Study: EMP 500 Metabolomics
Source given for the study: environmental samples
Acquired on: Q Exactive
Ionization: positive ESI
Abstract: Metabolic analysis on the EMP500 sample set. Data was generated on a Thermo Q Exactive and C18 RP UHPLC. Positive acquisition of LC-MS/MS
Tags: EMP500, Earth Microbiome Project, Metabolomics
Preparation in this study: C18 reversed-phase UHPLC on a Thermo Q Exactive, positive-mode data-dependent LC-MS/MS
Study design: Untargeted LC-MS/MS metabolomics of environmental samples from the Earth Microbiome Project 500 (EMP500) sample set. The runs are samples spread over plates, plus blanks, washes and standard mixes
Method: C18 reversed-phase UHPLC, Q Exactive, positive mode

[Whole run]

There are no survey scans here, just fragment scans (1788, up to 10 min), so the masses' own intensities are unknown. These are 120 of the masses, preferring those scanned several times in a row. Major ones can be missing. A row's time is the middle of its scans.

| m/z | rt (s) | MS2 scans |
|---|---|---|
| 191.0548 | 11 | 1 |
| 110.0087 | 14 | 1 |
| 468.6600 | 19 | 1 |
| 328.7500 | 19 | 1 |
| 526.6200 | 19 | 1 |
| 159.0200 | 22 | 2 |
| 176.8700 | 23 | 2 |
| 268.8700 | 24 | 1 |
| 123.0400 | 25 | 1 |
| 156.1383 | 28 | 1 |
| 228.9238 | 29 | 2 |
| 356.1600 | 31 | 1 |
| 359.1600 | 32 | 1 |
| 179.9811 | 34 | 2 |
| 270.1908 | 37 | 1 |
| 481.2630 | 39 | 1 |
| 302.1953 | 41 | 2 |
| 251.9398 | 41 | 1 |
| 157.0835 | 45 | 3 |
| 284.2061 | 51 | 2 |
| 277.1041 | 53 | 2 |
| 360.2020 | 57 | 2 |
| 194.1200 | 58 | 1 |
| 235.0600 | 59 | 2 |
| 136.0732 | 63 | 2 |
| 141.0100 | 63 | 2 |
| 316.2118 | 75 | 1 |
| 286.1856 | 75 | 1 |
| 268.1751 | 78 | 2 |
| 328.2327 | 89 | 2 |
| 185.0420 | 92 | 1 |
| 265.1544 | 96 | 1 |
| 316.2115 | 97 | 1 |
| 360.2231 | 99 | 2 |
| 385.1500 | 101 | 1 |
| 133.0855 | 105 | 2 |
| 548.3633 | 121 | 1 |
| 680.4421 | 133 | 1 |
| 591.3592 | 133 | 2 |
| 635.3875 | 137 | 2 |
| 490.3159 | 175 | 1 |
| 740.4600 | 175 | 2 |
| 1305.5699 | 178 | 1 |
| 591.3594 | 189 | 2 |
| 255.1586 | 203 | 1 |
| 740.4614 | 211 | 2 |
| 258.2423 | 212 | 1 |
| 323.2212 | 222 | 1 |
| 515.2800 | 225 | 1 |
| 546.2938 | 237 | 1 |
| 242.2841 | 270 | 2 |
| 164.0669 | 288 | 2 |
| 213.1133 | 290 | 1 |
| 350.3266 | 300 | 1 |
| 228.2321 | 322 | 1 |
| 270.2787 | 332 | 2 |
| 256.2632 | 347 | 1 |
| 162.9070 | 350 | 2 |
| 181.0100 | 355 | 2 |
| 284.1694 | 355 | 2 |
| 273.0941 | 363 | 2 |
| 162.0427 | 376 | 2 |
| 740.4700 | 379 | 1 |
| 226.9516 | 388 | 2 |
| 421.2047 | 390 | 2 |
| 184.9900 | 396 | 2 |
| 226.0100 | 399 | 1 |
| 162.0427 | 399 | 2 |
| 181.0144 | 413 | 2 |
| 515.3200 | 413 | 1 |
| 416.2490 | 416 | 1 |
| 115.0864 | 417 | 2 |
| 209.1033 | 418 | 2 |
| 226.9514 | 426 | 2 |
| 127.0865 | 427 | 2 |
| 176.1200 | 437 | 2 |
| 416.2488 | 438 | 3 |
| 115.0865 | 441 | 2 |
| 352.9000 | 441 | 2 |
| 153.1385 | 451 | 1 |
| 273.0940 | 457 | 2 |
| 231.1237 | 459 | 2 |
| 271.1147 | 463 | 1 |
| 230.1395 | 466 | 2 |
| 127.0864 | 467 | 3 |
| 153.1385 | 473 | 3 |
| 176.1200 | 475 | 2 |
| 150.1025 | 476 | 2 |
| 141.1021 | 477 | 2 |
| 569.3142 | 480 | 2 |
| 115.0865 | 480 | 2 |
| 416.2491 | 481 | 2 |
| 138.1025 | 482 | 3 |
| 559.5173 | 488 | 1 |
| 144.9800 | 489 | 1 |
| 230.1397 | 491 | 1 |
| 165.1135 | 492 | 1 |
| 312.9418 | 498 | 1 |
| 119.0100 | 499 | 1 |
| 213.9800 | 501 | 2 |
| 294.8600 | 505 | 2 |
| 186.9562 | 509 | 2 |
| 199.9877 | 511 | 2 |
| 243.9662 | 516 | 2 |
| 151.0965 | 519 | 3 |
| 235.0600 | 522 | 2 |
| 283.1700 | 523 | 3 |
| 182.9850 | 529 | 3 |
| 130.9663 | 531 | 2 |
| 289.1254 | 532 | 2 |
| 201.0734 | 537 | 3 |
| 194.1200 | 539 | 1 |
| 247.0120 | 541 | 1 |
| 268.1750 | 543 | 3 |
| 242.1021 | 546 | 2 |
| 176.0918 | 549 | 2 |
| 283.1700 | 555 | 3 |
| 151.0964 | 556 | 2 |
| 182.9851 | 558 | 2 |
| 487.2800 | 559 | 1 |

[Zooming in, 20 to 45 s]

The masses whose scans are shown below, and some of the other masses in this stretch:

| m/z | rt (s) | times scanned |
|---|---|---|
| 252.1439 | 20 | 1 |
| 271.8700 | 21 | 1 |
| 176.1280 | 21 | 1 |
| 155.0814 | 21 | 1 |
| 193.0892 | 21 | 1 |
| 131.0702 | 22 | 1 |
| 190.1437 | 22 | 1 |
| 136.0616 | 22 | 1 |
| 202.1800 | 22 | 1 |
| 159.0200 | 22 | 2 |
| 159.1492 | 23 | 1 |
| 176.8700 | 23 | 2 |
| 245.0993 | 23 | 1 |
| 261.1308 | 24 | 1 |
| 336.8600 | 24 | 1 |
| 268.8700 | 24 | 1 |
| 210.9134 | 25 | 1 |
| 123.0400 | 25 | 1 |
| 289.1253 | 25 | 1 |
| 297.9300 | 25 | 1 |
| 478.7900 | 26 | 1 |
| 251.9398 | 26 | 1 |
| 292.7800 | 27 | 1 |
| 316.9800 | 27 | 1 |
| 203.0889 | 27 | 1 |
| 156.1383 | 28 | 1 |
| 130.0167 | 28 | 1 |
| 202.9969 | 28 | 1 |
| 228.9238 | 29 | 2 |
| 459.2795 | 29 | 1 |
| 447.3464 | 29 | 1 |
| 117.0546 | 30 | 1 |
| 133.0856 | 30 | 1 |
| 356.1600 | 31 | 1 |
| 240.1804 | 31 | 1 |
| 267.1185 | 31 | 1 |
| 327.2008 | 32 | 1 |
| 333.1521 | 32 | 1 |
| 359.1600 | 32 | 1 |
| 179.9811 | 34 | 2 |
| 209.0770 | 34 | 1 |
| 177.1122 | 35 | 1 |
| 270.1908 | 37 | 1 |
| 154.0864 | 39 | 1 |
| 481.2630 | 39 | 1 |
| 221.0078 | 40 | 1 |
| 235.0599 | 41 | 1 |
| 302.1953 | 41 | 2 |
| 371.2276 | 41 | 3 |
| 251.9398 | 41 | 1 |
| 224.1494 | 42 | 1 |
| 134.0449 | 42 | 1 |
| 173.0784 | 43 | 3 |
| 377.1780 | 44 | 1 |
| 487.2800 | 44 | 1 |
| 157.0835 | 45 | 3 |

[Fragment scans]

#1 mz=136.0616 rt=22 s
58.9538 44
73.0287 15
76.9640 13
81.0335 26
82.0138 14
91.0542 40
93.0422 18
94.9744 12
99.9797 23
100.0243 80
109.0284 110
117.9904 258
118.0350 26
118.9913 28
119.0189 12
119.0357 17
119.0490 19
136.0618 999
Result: Ion formula C5H6N5+; adduct and structure open.

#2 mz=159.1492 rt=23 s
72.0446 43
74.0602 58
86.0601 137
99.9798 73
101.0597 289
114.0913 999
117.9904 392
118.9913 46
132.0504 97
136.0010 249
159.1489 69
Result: Ion C8H19N2O+, likely [M+H]+ of C8H18N2O; structure open.
Peak formulas, by exact mass:
- m/z 159.1489 C8H19N2O+ (precursor)
- m/z 114.0913 C6H12NO+ (loss of C2H7N)
- m/z 86.0601 C4H8NO+ (loss of C4H11N)
- m/z 74.0602 C3H8NO+ (loss of C5H11N)
- m/z 72.0446 C3H6NO+ (loss of C5H13N)

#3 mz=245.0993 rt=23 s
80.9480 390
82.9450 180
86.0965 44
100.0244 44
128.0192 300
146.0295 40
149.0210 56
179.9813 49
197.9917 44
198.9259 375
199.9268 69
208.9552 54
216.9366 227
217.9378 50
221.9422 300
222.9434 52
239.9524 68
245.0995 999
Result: Fragments with one fitting formula: 86.0965 C5H12N+.

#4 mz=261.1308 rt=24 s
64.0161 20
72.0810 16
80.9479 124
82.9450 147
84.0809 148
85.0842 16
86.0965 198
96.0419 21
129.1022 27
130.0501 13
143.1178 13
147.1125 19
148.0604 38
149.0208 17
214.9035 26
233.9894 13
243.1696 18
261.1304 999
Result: Fragments with one fitting formula: 143.1178 C7H15N2O+, 129.1022 C6H13N2O+, 86.0965 C5H12N+, 84.0809 C5H10N+, 72.0810 C4H10N+.

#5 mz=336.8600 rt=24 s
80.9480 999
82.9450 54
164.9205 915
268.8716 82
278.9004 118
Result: Likely inorganic or metal-containing ion.

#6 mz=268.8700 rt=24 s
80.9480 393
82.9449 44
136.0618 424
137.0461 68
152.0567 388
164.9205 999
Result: Likely inorganic or metal-containing ion. A better scan would help confirm this.

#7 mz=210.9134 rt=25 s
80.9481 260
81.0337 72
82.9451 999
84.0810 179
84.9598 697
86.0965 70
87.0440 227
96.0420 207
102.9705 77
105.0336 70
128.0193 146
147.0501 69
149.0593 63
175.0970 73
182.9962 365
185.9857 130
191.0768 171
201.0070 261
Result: No confident match or formula.

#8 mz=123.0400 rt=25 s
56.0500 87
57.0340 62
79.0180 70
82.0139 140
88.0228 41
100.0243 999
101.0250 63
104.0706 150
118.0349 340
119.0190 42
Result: Likely magnesium adduct ion: MgC4H7N2O+. A better scan would help confirm this.

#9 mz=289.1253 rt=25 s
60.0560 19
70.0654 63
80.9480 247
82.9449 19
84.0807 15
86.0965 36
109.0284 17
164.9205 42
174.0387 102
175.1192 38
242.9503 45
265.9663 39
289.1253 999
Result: Fragments with one fitting formula: 109.0284 C6H5O2+, 86.0965 C5H12N+, 84.0807 C5H10N+, 70.0654 C4H8N+.

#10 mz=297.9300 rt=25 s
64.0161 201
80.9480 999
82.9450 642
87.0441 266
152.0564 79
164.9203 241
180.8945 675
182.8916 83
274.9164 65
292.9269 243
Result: Likely inorganic or metal-containing ion.

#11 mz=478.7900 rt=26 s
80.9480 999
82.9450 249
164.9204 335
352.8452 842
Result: Likely inorganic or metal-containing ion.

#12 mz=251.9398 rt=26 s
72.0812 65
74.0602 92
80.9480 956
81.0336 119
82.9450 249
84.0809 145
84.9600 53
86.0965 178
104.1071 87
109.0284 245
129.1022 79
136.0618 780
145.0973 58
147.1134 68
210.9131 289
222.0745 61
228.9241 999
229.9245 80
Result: Likely inorganic or metal-containing ion. A better scan would help confirm this.

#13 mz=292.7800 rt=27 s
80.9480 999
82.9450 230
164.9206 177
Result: Likely inorganic or metal-containing ion.

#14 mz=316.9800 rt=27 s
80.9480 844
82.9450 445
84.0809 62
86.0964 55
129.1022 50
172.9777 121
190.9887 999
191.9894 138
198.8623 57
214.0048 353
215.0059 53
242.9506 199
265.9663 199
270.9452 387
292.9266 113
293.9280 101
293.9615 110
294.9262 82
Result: Likely inorganic or metal-containing ion.

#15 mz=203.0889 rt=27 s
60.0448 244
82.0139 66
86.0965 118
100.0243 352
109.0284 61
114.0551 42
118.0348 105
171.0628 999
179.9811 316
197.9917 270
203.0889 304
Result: Precursor loses CH4O to 171.0628. Fragments with one fitting formula: 60.0448 C2H6NO+.

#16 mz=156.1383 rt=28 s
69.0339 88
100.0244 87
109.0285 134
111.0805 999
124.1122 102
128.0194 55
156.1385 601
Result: Ion C9H18NO+, likely [M+H]+ of C9H17NO; structure open.
Peak formulas, by exact mass:
- m/z 156.1385 C9H18NO+ (precursor)
- m/z 124.1122 C8H14N+ (loss of CH4O)
- m/z 111.0805 C7H11O+ (loss of C2H7N)
- m/z 69.0339 C4H5O+ (loss of C5H13N)

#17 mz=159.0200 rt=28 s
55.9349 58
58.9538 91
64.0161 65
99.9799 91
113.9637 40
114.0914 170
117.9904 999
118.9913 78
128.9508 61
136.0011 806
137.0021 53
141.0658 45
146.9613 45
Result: Likely inorganic or metal-containing ion. A better scan would help confirm this.

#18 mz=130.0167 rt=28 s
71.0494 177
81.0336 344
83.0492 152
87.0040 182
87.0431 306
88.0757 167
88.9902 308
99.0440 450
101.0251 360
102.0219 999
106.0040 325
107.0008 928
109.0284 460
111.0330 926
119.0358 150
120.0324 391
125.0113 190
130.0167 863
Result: Precursor loses CO to 102.0219. Fragments with one fitting formula: 83.0492 C5H7O+, 81.0336 C5H5O+.

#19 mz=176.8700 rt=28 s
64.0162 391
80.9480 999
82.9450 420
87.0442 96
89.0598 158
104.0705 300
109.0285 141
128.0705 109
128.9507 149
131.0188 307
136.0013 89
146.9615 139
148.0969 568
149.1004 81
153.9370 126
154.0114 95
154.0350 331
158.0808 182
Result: Likely inorganic or metal-containing ion. A better scan would help confirm this.

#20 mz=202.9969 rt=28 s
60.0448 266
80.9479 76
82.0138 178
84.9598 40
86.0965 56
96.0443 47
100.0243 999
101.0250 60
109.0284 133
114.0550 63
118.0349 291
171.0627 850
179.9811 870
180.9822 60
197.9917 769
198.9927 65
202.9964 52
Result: Likely magnesium adduct ion: MgC4H7N2O4S+.

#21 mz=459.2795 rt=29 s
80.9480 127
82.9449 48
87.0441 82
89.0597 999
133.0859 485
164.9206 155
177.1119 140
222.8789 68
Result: Tentatively decaethylene glycol, OCCOCCOCCOCCOCCOCCOCCOCCOCCOCCO (C20H42O11, [M+H]+).
Peak formulas, by exact mass:
- m/z 89.0597 C4H9O2+
- m/z 87.0441 C4H7O2+
Possible structures for C20H42O11 [M+H]+ (probability):
- decaethylene glycol, OCCOCCOCCOCCOCCOCCOCCOCCOCCOCCO, p=65%
- none of these, p=35%

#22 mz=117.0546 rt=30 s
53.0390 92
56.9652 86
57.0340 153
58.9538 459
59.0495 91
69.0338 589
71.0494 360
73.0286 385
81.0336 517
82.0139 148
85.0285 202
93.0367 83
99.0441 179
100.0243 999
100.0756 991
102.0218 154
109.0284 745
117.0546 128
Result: Ion C5H9O3+, likely [M+H]+ of C5H8O3; structure open.

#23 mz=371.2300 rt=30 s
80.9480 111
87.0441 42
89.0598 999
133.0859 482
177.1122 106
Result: [M+H]+ of C16H34O9; probably Octaethylene glycol, OCCOCCOCCOCCOCCOCCOCCOCCO or a near isomer.
Peak formulas, by exact mass:
- m/z 89.0598 C4H9O2+
- m/z 87.0441 C4H7O2+
Possible structures for C16H34O9 [M+H]+ (probability):
- Octaethylene glycol, OCCOCCOCCOCCOCCOCCOCCOCCO, p=45%
- none of these, p=55%

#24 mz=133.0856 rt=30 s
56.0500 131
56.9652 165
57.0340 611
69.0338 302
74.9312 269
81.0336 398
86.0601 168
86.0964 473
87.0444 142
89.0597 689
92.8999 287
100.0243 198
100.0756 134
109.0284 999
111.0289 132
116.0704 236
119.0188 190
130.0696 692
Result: Precursor loses C2H6O to 87.0444. Fragments with one fitting formula: 89.0597 C4H9O2+, 87.0444 C4H7O2+, 86.0601 C4H8NO+, 57.0340 C3H5O+, 56.0500 C3H6N+.

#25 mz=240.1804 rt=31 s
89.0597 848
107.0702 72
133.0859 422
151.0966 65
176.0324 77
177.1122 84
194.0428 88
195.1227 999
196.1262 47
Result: [M+NH4]+ of C10H22O5, probably 3,6,9,12-Tetraoxatetradecan-1-ol, CCOCCOCCOCCOCCO.
Peak formulas, by exact mass:
- m/z 195.1227 C8H19O5+ (loss of C2H7N)
- m/z 151.0966 C6H15O4+ (*OCCOCCOCCO)
- m/z 107.0702 C4H11O3+ (*OCCOCCO)
- m/z 89.0597 C4H9O2+
Possible structures for C10H22O5 [M+NH4]+ (probability):
- 3,6,9,12-Tetraoxatetradecan-1-ol, CCOCCOCCOCCOCCO, p=72%
- none of these, p=28%

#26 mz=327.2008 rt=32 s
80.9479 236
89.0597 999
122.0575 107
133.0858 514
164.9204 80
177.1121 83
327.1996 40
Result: [M+H]+ of C14H30O8, probably heptaethylene glycol, OCCOCCOCCOCCOCCOCCOCCO.
Peak formulas, by exact mass:
- m/z 327.1996 C14H31O8+ (precursor)
- m/z 89.0597 C4H9O2+ (*CCOCCO)
Possible structures for C14H30O8 [M+H]+ (probability):
- heptaethylene glycol, OCCOCCOCCOCCOCCOCCOCCO, p=71%
- none of these, p=29%

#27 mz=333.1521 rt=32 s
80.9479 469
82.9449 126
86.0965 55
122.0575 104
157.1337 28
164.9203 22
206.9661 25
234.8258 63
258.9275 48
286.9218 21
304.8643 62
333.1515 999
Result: Fragments with one fitting formula: 157.1337 C8H17N2O+, 86.0965 C5H12N+.

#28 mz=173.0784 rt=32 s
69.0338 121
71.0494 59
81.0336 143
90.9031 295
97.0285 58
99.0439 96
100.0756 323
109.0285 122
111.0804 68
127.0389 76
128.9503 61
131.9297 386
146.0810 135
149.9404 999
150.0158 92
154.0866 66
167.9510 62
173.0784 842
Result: Tentative composition C6H14NaO4+. Some main peaks are unassigned, so the spectrum may be mixed.

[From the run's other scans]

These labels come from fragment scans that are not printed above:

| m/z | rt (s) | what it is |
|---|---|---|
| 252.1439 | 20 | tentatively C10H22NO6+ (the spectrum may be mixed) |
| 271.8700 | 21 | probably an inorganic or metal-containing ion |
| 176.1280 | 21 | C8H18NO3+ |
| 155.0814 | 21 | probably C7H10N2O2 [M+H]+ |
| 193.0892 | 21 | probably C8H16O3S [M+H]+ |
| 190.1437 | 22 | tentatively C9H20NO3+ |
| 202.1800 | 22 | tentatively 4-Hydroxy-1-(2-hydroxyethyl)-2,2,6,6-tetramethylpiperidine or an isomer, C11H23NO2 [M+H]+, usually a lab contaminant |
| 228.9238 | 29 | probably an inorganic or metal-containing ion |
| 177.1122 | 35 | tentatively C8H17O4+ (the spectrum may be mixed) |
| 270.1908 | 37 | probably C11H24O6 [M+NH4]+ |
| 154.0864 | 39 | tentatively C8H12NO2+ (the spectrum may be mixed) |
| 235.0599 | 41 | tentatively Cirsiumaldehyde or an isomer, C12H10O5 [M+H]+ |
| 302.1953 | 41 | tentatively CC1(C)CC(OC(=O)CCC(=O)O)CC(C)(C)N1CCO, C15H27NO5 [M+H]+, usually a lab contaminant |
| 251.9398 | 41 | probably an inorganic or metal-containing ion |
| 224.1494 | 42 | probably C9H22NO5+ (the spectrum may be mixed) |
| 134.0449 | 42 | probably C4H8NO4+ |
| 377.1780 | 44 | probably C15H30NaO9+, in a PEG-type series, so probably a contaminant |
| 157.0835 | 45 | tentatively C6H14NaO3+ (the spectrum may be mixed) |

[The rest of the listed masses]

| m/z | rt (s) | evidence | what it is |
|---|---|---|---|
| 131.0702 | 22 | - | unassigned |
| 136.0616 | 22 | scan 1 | probably C5H6N5+ |
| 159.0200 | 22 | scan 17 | probably an inorganic or metal-containing ion |
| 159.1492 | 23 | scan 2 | probably C8H18N2O [M+H]+ |
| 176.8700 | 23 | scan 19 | probably an inorganic or metal-containing ion |
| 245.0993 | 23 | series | likely a PEG-type polymer or detergent, in a series with steps of C2H4O |
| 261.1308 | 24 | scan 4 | unassigned |
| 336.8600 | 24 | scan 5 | probably an inorganic or metal-containing ion |
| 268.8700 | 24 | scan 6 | probably an inorganic or metal-containing ion |
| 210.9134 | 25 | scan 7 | unassigned |
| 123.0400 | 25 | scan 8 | probably a magnesium adduct ion |
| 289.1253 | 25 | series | likely a PEG-type polymer or detergent, in a series with steps of C2H4O |
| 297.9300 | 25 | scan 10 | probably an inorganic or metal-containing ion |
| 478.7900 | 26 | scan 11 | probably an inorganic or metal-containing ion |
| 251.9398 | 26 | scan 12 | probably an inorganic or metal-containing ion |
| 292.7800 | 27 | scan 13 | probably an inorganic or metal-containing ion |
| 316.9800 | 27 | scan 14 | probably an inorganic or metal-containing ion |
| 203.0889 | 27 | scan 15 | unassigned |
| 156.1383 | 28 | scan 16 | probably C9H17NO [M+H]+ |
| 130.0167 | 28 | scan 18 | unassigned |
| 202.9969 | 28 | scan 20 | probably a magnesium adduct ion |
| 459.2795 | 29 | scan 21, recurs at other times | tentatively decaethylene glycol, C20H42O11 [M+H]+, usually a lab contaminant (perhaps background, or a peak's tail) |
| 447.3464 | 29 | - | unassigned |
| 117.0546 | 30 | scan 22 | probably C5H8O3 [M+H]+ |
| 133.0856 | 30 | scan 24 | unassigned |
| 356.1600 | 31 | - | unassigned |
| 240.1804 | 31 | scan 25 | likely 3,6,9,12-Tetraoxatetradecan-1-ol, C10H22O5 [M+NH4]+, usually a lab contaminant |
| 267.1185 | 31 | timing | probably [M+2Na-H]+ of the molecule that gives 240.1804 (likely 3,6,9,12-Tetraoxatetradecan-1-ol), usually a lab contaminant |
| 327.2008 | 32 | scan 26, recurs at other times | likely heptaethylene glycol, C14H30O8 [M+H]+, usually a lab contaminant (perhaps background, or a peak's tail) |
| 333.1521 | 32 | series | likely a PEG-type polymer or detergent, in a series with steps of C2H4O |
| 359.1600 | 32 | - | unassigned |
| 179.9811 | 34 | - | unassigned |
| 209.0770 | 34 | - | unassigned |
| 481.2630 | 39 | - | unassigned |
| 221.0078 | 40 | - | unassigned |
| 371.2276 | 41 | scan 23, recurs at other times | likely Octaethylene glycol or an isomer, C16H34O9 [M+H]+, usually a lab contaminant (perhaps background, or a peak's tail) |
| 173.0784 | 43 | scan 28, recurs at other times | tentatively C6H14NaO4+ (the spectrum may be mixed) (perhaps background, or a peak's tail) |
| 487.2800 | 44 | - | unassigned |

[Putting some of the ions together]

- At 31 s, 2 masses probably come from one molecule, likely 3,6,9,12-Tetraoxatetradecan-1-ol (C10H22O5), usually a lab contaminant: 240.1804 [M+NH4]+ and 267.1185 [M+2Na-H]+.